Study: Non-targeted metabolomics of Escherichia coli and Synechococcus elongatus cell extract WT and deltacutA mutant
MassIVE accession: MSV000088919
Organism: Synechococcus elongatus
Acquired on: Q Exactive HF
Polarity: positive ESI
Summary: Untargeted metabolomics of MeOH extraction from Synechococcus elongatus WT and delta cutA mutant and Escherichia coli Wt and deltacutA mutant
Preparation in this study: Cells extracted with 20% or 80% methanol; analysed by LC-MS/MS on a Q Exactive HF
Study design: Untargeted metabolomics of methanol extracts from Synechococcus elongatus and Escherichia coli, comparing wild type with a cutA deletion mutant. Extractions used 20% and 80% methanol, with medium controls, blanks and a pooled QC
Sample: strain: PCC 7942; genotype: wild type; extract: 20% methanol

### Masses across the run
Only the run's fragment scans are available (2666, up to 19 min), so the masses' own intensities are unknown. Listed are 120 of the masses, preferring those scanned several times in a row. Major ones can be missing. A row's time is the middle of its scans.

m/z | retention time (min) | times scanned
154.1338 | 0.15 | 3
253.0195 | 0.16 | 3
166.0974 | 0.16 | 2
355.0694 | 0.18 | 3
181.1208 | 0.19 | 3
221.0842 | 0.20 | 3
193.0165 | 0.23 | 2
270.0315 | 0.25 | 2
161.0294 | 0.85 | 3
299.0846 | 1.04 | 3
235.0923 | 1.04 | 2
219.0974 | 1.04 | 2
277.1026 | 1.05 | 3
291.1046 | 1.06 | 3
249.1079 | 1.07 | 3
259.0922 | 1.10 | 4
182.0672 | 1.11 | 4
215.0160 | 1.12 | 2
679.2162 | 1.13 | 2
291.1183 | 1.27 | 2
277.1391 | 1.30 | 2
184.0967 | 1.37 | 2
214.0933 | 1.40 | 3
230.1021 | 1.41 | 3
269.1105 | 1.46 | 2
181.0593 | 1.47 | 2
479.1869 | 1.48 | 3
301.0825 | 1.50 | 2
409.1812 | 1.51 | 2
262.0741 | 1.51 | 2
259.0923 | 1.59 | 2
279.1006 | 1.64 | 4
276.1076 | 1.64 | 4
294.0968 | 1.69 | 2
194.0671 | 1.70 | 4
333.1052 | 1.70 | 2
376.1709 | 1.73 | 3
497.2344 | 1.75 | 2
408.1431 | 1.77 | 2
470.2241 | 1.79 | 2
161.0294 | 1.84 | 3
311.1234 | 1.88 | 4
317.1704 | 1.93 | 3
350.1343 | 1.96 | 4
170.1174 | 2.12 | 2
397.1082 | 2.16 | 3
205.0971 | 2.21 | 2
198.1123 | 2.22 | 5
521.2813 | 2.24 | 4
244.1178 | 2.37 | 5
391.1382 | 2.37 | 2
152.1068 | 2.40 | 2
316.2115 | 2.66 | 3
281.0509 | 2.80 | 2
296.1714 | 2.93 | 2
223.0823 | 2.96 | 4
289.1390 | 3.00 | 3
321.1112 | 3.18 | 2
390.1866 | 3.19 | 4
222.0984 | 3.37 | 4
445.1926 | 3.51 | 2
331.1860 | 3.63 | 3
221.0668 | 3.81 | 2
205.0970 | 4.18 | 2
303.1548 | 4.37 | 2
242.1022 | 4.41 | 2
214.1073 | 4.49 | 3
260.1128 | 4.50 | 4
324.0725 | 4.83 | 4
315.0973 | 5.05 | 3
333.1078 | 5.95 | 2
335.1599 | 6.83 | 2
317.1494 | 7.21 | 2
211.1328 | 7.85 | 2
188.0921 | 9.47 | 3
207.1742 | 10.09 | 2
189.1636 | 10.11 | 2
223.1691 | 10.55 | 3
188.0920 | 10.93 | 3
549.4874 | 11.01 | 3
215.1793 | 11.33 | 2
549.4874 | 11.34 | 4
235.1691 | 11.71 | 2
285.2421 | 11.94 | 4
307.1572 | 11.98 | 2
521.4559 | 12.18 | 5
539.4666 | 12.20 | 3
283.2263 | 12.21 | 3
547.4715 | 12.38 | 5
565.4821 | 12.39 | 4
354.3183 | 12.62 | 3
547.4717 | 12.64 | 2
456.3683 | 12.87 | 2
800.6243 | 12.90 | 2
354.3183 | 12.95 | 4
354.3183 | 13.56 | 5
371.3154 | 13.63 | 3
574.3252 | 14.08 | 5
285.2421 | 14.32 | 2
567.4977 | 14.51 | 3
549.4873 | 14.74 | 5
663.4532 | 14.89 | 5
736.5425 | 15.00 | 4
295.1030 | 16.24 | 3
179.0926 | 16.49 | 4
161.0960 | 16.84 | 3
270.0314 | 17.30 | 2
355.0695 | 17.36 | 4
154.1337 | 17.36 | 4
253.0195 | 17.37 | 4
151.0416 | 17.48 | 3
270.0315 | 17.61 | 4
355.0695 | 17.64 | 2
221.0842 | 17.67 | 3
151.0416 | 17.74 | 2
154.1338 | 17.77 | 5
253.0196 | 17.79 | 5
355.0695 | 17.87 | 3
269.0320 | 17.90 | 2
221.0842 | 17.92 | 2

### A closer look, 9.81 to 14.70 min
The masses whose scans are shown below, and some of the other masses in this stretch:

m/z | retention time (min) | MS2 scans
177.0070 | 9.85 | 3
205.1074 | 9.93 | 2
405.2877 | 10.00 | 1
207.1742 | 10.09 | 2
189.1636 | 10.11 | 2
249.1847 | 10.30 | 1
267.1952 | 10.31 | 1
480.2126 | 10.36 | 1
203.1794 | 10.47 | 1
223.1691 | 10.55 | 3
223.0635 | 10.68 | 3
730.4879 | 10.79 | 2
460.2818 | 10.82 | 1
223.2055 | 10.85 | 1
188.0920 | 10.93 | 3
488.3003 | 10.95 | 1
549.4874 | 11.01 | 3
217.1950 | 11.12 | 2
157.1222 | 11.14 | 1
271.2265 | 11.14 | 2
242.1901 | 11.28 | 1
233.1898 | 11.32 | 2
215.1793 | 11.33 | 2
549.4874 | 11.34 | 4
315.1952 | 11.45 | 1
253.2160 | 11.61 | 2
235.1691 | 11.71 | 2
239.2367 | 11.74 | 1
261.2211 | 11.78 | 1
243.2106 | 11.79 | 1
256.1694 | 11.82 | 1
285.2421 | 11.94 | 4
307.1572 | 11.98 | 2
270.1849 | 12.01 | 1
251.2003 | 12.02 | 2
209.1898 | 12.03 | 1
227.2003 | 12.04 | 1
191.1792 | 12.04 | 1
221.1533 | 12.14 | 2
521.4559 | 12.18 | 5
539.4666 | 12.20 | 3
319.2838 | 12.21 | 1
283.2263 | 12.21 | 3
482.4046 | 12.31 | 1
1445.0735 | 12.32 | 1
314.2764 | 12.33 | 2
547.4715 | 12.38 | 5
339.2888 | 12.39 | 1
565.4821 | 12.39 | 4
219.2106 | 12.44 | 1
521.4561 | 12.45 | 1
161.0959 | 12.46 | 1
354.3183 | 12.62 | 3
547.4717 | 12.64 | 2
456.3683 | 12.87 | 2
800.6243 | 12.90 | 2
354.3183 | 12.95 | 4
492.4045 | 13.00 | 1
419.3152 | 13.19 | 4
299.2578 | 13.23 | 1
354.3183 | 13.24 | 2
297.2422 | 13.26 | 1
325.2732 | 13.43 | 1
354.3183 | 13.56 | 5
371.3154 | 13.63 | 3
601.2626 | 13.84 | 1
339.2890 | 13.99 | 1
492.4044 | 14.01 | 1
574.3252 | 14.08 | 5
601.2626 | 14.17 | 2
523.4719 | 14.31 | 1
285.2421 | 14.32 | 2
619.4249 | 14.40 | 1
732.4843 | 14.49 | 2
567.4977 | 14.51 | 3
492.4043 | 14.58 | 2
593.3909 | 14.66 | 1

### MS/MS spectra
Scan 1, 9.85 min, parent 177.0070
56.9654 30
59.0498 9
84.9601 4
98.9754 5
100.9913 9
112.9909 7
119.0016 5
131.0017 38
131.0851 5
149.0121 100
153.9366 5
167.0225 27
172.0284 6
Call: Probably not a sample metabolite as such: calcium adduct ion, CaC4H9O5+. Estimated probability 0.97.

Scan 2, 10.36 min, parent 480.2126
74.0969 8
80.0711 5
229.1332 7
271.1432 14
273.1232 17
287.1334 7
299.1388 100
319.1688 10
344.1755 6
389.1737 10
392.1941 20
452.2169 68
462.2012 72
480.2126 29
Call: C26H30N3O6+; most likely C26H29N3O6 as [M+H]+. No structure assigned.

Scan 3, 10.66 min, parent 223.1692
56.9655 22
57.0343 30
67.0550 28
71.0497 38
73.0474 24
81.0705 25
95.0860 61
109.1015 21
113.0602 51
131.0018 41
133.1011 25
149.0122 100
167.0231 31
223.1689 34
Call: Best ion formula, uncertain: C14H23O2+. Estimated probability 0.88.
Fragment ions:
  57.0343 C3H5O+
  67.0550 C5H7+
  71.0497 C4H7O+
  81.0705 C6H9+
  95.0860 C7H11+
  109.1015 C8H13+
  113.0602 C6H9O2+
  133.1011 C10H13+
  223.1689 C14H23O2+ precursor

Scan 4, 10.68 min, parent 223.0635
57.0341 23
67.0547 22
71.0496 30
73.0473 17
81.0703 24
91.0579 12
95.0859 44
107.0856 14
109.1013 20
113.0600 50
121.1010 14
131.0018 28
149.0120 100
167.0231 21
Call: Small ions: 113.0600 C6H9O2+, 107.0856 C8H11+, 95.0859 C7H11+, 81.0703 C6H9+, 71.0496 C4H7O+, 67.0547 C5H7+. No formula scored well. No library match.

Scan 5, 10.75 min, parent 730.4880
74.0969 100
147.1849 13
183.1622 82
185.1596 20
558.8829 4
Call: Small ions: 74.0969 C4H12N+. Formula candidates: C42H68NO9+, score 0.41. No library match.

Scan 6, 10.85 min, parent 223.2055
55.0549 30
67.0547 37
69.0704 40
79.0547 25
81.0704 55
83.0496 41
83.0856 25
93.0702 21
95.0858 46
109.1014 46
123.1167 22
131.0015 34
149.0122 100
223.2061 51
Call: Ion formula C15H27O+; adduct and structure open. Estimated probability 1.00.
Ranked candidates for C15H26O [M+H]+:
  0.11 nerolidol, C=CC(C)(O)CCC=C(C)CCC=C(C)C
  0.09 Bisabolol, CC(C)=CCCC(C)(O)C1CC=C(C)CC1
  0.80 other
Fragment ions:
  55.0549 C4H7+
  67.0547 C5H7+
  69.0704 C5H9+
  79.0547 C6H7+
  81.0704 C6H9+
  83.0496 C5H7O+
  83.0856 C6H11+
  93.0702 C7H9+
  95.0858 C7H11+
  109.1014 C8H13+
  123.1167 C9H15+
  223.2061 C15H27O+ precursor

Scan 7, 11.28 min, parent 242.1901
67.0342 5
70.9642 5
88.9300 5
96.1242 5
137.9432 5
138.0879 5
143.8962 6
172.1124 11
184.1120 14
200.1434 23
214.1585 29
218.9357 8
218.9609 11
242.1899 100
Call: Neutral losses: C2H4 to 214.1585, C3H6 to 200.1434. Small ions: 172.1124 C12H14N+. No formula scored well. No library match.

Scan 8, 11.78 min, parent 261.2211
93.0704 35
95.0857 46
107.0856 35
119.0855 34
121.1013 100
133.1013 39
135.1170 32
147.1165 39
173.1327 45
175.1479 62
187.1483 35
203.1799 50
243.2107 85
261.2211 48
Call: Level 4: C18H29O+.
Fragment ions:
  93.0704 C7H9+
  95.0857 C7H11+
  107.0856 C8H11+
  119.0855 C9H11+
  121.1013 C9H13+
  133.1013 C10H13+
  135.1170 C10H15+
  147.1165 C11H15+
  173.1327 C13H17+
  175.1479 C13H19+
  187.1483 C14H19+
  203.1799 C15H23+
  243.2107 C18H27+
  261.2211 C18H29O+ precursor

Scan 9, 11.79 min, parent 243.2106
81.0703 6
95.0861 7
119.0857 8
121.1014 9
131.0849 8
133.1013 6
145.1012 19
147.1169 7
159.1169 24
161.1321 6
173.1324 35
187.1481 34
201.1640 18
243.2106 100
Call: Ion formula C18H27+; adduct and structure open. Estimated probability 1.00.
Ranked candidates for C18H28O [M+H-H2O]+:
  0.04 CCC=CCC=CCC=CC=CC(O)CC=CCC (in silico)
  0.03 CCC=CCC=CC=CC(O)CC=CCC=CCC (in silico)
  0.03 CCC=CCC=CCC=CCC=CC=CC(O)CC (in silico)
  0.90 other
Fragment ions:
  81.0703 C6H9+
  95.0861 C7H11+
  119.0857 C9H11+
  121.1014 C9H13+
  131.0849 C10H11+
  133.1013 C10H13+
  145.1012 C11H13+
  147.1169 C11H15+
  159.1169 C12H15+
  161.1321 C12H17+
  173.1324 C13H17+
  187.1481 C14H19+
  201.1640 C15H21+
  243.2106 C18H27+ precursor

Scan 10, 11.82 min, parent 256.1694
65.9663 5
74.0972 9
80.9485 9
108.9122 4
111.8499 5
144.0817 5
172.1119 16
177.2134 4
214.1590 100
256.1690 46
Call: Ion formula C17H22NO+; adduct and structure open. Estimated probability 0.98.
Fragment ions:
  74.0972 C4H12N+
  144.0817 C10H10N+
  172.1119 C12H14N+
  214.1590 C15H20N+
  256.1690 C17H22NO+ precursor

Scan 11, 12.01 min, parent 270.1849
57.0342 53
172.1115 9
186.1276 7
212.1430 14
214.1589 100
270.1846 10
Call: C18H24NO+; most likely C18H23NO as [M+H]+. No structure assigned. Estimated probability 0.96.
Fragment ions:
  57.0342 C3H5O+
  172.1115 C12H14N+
  186.1276 C13H16N+
  212.1430 C15H18N+
  214.1589 C15H20N+
  270.1846 C18H24NO+ precursor

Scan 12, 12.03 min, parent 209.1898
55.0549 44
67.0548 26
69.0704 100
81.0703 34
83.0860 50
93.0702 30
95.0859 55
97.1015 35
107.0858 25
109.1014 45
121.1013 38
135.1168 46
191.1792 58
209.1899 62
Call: Ion formula C14H25O+; adduct and structure open. Estimated probability 1.00.
Fragment ions:
  55.0549 C4H7+
  67.0548 C5H7+
  69.0704 C5H9+
  81.0703 C6H9+
  83.0860 C6H11+
  93.0702 C7H9+
  95.0859 C7H11+
  97.1015 C7H13+
  107.0858 C8H11+
  109.1014 C8H13+
  121.1013 C9H13+
  135.1168 C10H15+
  191.1792 C14H23+
  209.1899 C14H25O+ precursor

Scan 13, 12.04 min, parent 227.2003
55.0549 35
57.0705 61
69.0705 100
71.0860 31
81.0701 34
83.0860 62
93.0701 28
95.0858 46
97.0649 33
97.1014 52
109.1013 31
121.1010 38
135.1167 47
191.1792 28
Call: Ion formula C14H27O2+; adduct and structure open. Estimated probability 1.00.
Fragment ions:
  55.0549 C4H7+
  57.0705 C4H9+
  69.0705 C5H9+
  71.0860 C5H11+
  81.0701 C6H9+
  83.0860 C6H11+
  93.0701 C7H9+
  95.0858 C7H11+
  97.0649 C6H9O+
  97.1014 C7H13+
  109.1013 C8H13+
  121.1010 C9H13+
  191.1792 C14H23+

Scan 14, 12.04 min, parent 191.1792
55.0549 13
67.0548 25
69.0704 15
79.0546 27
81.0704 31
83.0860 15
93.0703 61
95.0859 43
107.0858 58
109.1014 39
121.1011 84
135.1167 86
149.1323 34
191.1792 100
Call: Ion formula C14H23+; adduct and structure open. Estimated probability 1.00.
Fragment ions:
  55.0549 C4H7+
  67.0548 C5H7+
  69.0704 C5H9+
  79.0546 C6H7+
  81.0704 C6H9+
  83.0860 C6H11+
  93.0703 C7H9+
  95.0859 C7H11+
  107.0858 C8H11+
  109.1014 C8H13+
  121.1011 C9H13+
  135.1167 C10H15+
  149.1323 C11H17+
  191.1792 C14H23+ precursor

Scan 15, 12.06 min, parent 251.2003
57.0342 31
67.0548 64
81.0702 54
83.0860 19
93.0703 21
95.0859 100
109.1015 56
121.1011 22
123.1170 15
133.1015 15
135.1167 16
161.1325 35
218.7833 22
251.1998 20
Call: Small ions: 161.1325 C12H17+, 135.1167 C10H15+, 133.1015 C10H13+, 123.1170 C9H15+, 121.1011 C9H13+, 109.1015 C8H13+, 95.0859 C7H11+, 93.0703 C7H9+, 83.0860 C6H11+, 81.0702 C6H9+. No formula scored well. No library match.

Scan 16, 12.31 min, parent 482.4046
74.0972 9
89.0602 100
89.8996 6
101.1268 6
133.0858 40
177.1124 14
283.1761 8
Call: C25H56NO7+; most likely C25H52O7 as [M+NH4]+. No structure assigned. Estimated probability 0.91. Likely class: Organooxygen compounds.
Ranked candidates for C25H52O7 [M+NH4]+:
  0.28 CCCCCCCCCCCCCOCCOCCOCCOCCOCCOCCO
  0.06 CCCCCCCCCCCC(C)OCCOCCOCCOCCOCCOCCO (in silico)
  0.66 other
Fragment ions:
  283.1761 C12H27O7+

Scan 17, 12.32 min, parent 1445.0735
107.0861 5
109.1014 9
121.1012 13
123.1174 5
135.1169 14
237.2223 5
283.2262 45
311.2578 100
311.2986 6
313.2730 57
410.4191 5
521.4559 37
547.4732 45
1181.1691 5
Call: Small ions: 135.1169 C10H15+, 121.1012 C9H13+, 109.1014 C8H13+, 107.0861 C8H11+. No formula scored well. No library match.

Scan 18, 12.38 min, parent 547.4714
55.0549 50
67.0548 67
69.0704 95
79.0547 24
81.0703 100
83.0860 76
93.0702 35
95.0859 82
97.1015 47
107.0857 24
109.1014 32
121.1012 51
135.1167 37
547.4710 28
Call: Ion formula C35H63O4+; adduct and structure open. Estimated probability 0.99. Likely class: Glycerolipids.
Fragment ions:
  55.0549 C4H7+
  67.0548 C5H7+
  69.0704 C5H9+
  79.0547 C6H7+
  81.0703 C6H9+
  83.0860 C6H11+
  93.0702 C7H9+
  95.0859 C7H11+
  97.1015 C7H13+
  107.0857 C8H11+
  109.1014 C8H13+
  121.1012 C9H13+
  135.1167 C10H15+
  547.4710 C35H63O4+ precursor

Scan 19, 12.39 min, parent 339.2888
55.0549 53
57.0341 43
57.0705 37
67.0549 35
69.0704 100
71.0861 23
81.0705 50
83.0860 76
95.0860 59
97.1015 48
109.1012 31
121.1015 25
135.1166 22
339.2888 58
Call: C21H39O3+; most likely C21H40O4 as [M+H-H2O]+. No structure assigned. Estimated probability 0.98.
Fragment ions:
  55.0549 C4H7+
  57.0341 C3H5O+
  57.0705 C4H9+
  67.0549 C5H7+
  69.0704 C5H9+
  71.0861 C5H11+
  81.0705 C6H9+
  83.0860 C6H11+
  95.0860 C7H11+
  97.1015 C7H13+
  109.1012 C8H13+
  121.1015 C9H13+
  135.1166 C10H15+
  339.2888 C21H39O3+ precursor

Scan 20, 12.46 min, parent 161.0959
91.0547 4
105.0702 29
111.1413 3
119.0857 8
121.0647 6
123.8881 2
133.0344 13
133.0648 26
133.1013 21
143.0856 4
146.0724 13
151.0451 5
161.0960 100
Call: Ion formula C11H13O+; adduct and structure open. Estimated probability 1.00.
Fragment ions:
  91.0547 C7H7+
  105.0702 C8H9+
  119.0857 C9H11+
  121.0647 C8H9O+
  133.0648 C9H9O+
  133.1013 C10H13+
  143.0856 C11H11+
  146.0724 C10H10O+•
  161.0960 C11H13O+ precursor

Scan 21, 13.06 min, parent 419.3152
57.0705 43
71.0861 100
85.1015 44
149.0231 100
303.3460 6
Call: Formula only (level 4): C26H42O4, [M+H]+.
Fragment ions:
  57.0705 C4H9+
  71.0861 C5H11+
  85.1015 C6H13+
  149.0231 C8H5O3+

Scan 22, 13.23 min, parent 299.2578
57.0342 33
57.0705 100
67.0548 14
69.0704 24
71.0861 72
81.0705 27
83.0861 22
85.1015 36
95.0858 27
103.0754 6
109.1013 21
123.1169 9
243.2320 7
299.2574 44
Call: Tentatively the lipid MG 15:0 (C18H36O4, [M+H-H2O]+). Estimated probability 0.52.
Fragment ions:
  57.0342 C3H5O+
  57.0705 C4H9+
  67.0548 C5H7+
  69.0704 C5H9+
  71.0861 C5H11+
  81.0705 C6H9+
  83.0861 C6H11+
  85.1015 C6H13+
  95.0858 C7H11+
  103.0754 C5H11O2+
  109.1013 C8H13+
  123.1169 C9H15+
  243.2320 C15H31O2+
  299.2574 C18H35O3+ precursor

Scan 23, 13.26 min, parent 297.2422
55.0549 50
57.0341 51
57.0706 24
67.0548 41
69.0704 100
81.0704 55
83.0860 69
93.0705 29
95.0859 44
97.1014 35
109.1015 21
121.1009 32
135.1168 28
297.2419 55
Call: Tentatively the lipid MG 15:1 (C18H34O4, [M+H-H2O]+). This scan alone may not settle the call. Estimated probability 0.51.
Fragment ions:
  55.0549 C4H7+
  57.0341 C3H5O+
  57.0706 C4H9+
  67.0548 C5H7+
  69.0704 C5H9+
  81.0704 C6H9+
  83.0860 C6H11+
  93.0705 C7H9+
  95.0859 C7H11+
  97.1014 C7H13+
  109.1015 C8H13+
  121.1009 C9H13+
  135.1168 C10H15+
  297.2419 C18H33O3+ precursor

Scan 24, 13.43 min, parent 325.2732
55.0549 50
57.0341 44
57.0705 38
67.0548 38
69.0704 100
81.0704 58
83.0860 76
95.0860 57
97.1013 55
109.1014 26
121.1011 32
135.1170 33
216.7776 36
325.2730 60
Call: Ion formula C20H37O3+; adduct and structure open. Estimated probability 1.00.
Fragment ions:
  55.0549 C4H7+
  57.0341 C3H5O+
  57.0705 C4H9+
  67.0548 C5H7+
  69.0704 C5H9+
  81.0704 C6H9+
  83.0860 C6H11+
  95.0860 C7H11+
  97.1013 C7H13+
  109.1014 C8H13+
  121.1011 C9H13+
  135.1170 C10H15+
  325.2730 C20H37O3+ precursor

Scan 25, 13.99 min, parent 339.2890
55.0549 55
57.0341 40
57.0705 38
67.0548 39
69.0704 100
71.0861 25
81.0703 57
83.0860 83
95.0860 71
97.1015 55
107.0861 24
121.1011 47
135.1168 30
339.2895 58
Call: Ion formula C21H39O3+; adduct and structure open. Estimated probability 1.00.
Fragment ions:
  55.0549 C4H7+
  57.0341 C3H5O+
  57.0705 C4H9+
  67.0548 C5H7+
  69.0704 C5H9+
  71.0861 C5H11+
  81.0703 C6H9+
  83.0860 C6H11+
  95.0860 C7H11+
  97.1015 C7H13+
  107.0861 C8H11+
  121.1011 C9H13+
  135.1168 C10H15+
  339.2895 C21H39O3+ precursor

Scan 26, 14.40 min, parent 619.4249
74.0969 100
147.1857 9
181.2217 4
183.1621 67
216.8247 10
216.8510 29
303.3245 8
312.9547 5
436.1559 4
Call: Small ions: 74.0969 C4H12N+. Formula candidates: C42H55N2O2+, score 0.37. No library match.

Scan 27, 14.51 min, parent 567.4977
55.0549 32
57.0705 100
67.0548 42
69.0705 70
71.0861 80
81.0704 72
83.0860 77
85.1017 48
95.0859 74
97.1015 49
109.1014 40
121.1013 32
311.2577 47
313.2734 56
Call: C35H67O5+; most likely C35H66O5 as [M+H]+. No structure assigned. Estimated probability 1.00.
Fragment ions:
  55.0549 C4H7+
  57.0705 C4H9+
  67.0548 C5H7+
  69.0705 C5H9+
  71.0861 C5H11+
  81.0704 C6H9+
  83.0860 C6H11+
  85.1017 C6H13+
  95.0859 C7H11+
  97.1015 C7H13+
  109.1014 C8H13+
  121.1013 C9H13+
  311.2577 C19H35O3+
  313.2734 C19H37O3+

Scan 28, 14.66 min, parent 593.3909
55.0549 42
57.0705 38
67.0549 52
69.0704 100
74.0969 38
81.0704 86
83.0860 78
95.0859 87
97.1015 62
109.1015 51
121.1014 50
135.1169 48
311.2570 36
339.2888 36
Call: Small ions: 135.1169 C10H15+, 121.1014 C9H13+, 109.1015 C8H13+, 97.1015 C7H13+, 95.0859 C7H11+, 83.0860 C6H11+, 81.0704 C6H9+, 74.0969 C4H12N+. No formula scored well. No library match.

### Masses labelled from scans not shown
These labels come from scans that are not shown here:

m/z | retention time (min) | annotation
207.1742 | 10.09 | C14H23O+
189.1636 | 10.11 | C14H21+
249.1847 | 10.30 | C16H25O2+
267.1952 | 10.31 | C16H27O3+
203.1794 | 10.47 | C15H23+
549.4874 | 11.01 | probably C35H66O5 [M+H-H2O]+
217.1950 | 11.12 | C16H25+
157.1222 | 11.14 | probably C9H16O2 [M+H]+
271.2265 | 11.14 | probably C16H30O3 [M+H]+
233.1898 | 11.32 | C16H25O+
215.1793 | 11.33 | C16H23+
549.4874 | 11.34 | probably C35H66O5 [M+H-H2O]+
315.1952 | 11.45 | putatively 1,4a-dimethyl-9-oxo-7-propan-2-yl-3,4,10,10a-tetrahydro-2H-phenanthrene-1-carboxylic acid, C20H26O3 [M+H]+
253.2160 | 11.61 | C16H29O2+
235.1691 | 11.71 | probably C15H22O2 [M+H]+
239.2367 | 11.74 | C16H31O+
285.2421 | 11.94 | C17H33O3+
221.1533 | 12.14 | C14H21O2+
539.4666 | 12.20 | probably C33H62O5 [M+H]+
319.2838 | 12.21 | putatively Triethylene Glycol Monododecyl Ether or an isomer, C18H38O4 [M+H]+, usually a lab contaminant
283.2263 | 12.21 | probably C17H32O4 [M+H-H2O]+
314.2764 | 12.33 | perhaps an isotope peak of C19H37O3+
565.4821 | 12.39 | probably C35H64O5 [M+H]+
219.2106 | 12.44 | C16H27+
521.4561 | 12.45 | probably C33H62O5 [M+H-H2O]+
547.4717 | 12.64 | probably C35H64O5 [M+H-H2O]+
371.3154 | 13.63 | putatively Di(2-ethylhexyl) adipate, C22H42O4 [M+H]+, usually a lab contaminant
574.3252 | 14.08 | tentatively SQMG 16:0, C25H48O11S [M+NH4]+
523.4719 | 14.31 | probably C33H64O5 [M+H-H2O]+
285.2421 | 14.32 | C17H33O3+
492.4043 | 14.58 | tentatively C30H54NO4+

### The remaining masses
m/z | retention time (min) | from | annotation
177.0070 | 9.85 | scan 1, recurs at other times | probably a calcium adduct ion (perhaps background, or a peak's tail)
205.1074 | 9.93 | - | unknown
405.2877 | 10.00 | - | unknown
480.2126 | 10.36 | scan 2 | probably C26H29N3O6 [M+H]+
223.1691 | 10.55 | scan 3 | tentatively C14H23O2+
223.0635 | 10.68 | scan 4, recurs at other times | unknown (perhaps background, or a peak's tail)
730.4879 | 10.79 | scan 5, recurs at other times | unknown (perhaps background, or a peak's tail)
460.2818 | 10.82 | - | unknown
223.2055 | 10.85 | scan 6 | C15H27O+
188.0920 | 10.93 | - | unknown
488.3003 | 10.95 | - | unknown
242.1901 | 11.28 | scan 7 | unknown
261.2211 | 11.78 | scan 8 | C18H29O+
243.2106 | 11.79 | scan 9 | C18H27+
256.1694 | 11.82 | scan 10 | C17H22NO+
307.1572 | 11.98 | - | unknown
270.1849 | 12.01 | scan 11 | probably C18H23NO [M+H]+
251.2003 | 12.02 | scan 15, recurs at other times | unknown (perhaps background, or a peak's tail)
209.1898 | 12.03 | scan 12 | C14H25O+
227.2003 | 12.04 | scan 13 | C14H27O2+
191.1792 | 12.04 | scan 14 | C14H23+
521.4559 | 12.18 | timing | probably [M+H-H2O]+ of the molecule that gives 539.4666 (C33H62O5)
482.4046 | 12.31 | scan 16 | probably C25H52O7 [M+NH4]+
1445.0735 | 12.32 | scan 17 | unknown
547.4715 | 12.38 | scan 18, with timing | probably [M+H-H2O]+ of the molecule that gives 565.4821 (C35H64O5)
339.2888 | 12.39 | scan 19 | probably C21H40O4 [M+H-H2O]+
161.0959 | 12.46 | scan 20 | C11H13O+
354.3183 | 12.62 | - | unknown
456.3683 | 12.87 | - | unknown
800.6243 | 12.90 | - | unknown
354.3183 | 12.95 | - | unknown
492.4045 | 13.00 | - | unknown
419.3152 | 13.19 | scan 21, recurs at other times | probably C26H42O4 [M+H]+ (perhaps background, or a peak's tail)
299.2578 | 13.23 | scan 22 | tentatively MG 15:0, C18H36O4 [M+H-H2O]+
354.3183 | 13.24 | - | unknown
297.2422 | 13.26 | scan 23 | tentatively MG 15:1, C18H34O4 [M+H-H2O]+
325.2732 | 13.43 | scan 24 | C20H37O3+
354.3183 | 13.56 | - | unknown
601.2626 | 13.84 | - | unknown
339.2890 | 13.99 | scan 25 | C21H39O3+
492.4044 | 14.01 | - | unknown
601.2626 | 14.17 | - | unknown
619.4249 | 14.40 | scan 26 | unknown
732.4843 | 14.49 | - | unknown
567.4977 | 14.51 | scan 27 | probably C35H66O5 [M+H]+
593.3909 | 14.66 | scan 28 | unknown

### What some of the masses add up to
- At 12.20 min, 2 masses probably come from one molecule, C33H62O5: 539.4666 [M+H]+ and 521.4559 [M+H-H2O]+.
- At 12.39 min, 2 masses probably come from one molecule, C35H64O5: 565.4821 [M+H]+ and 547.4715 [M+H-H2O]+.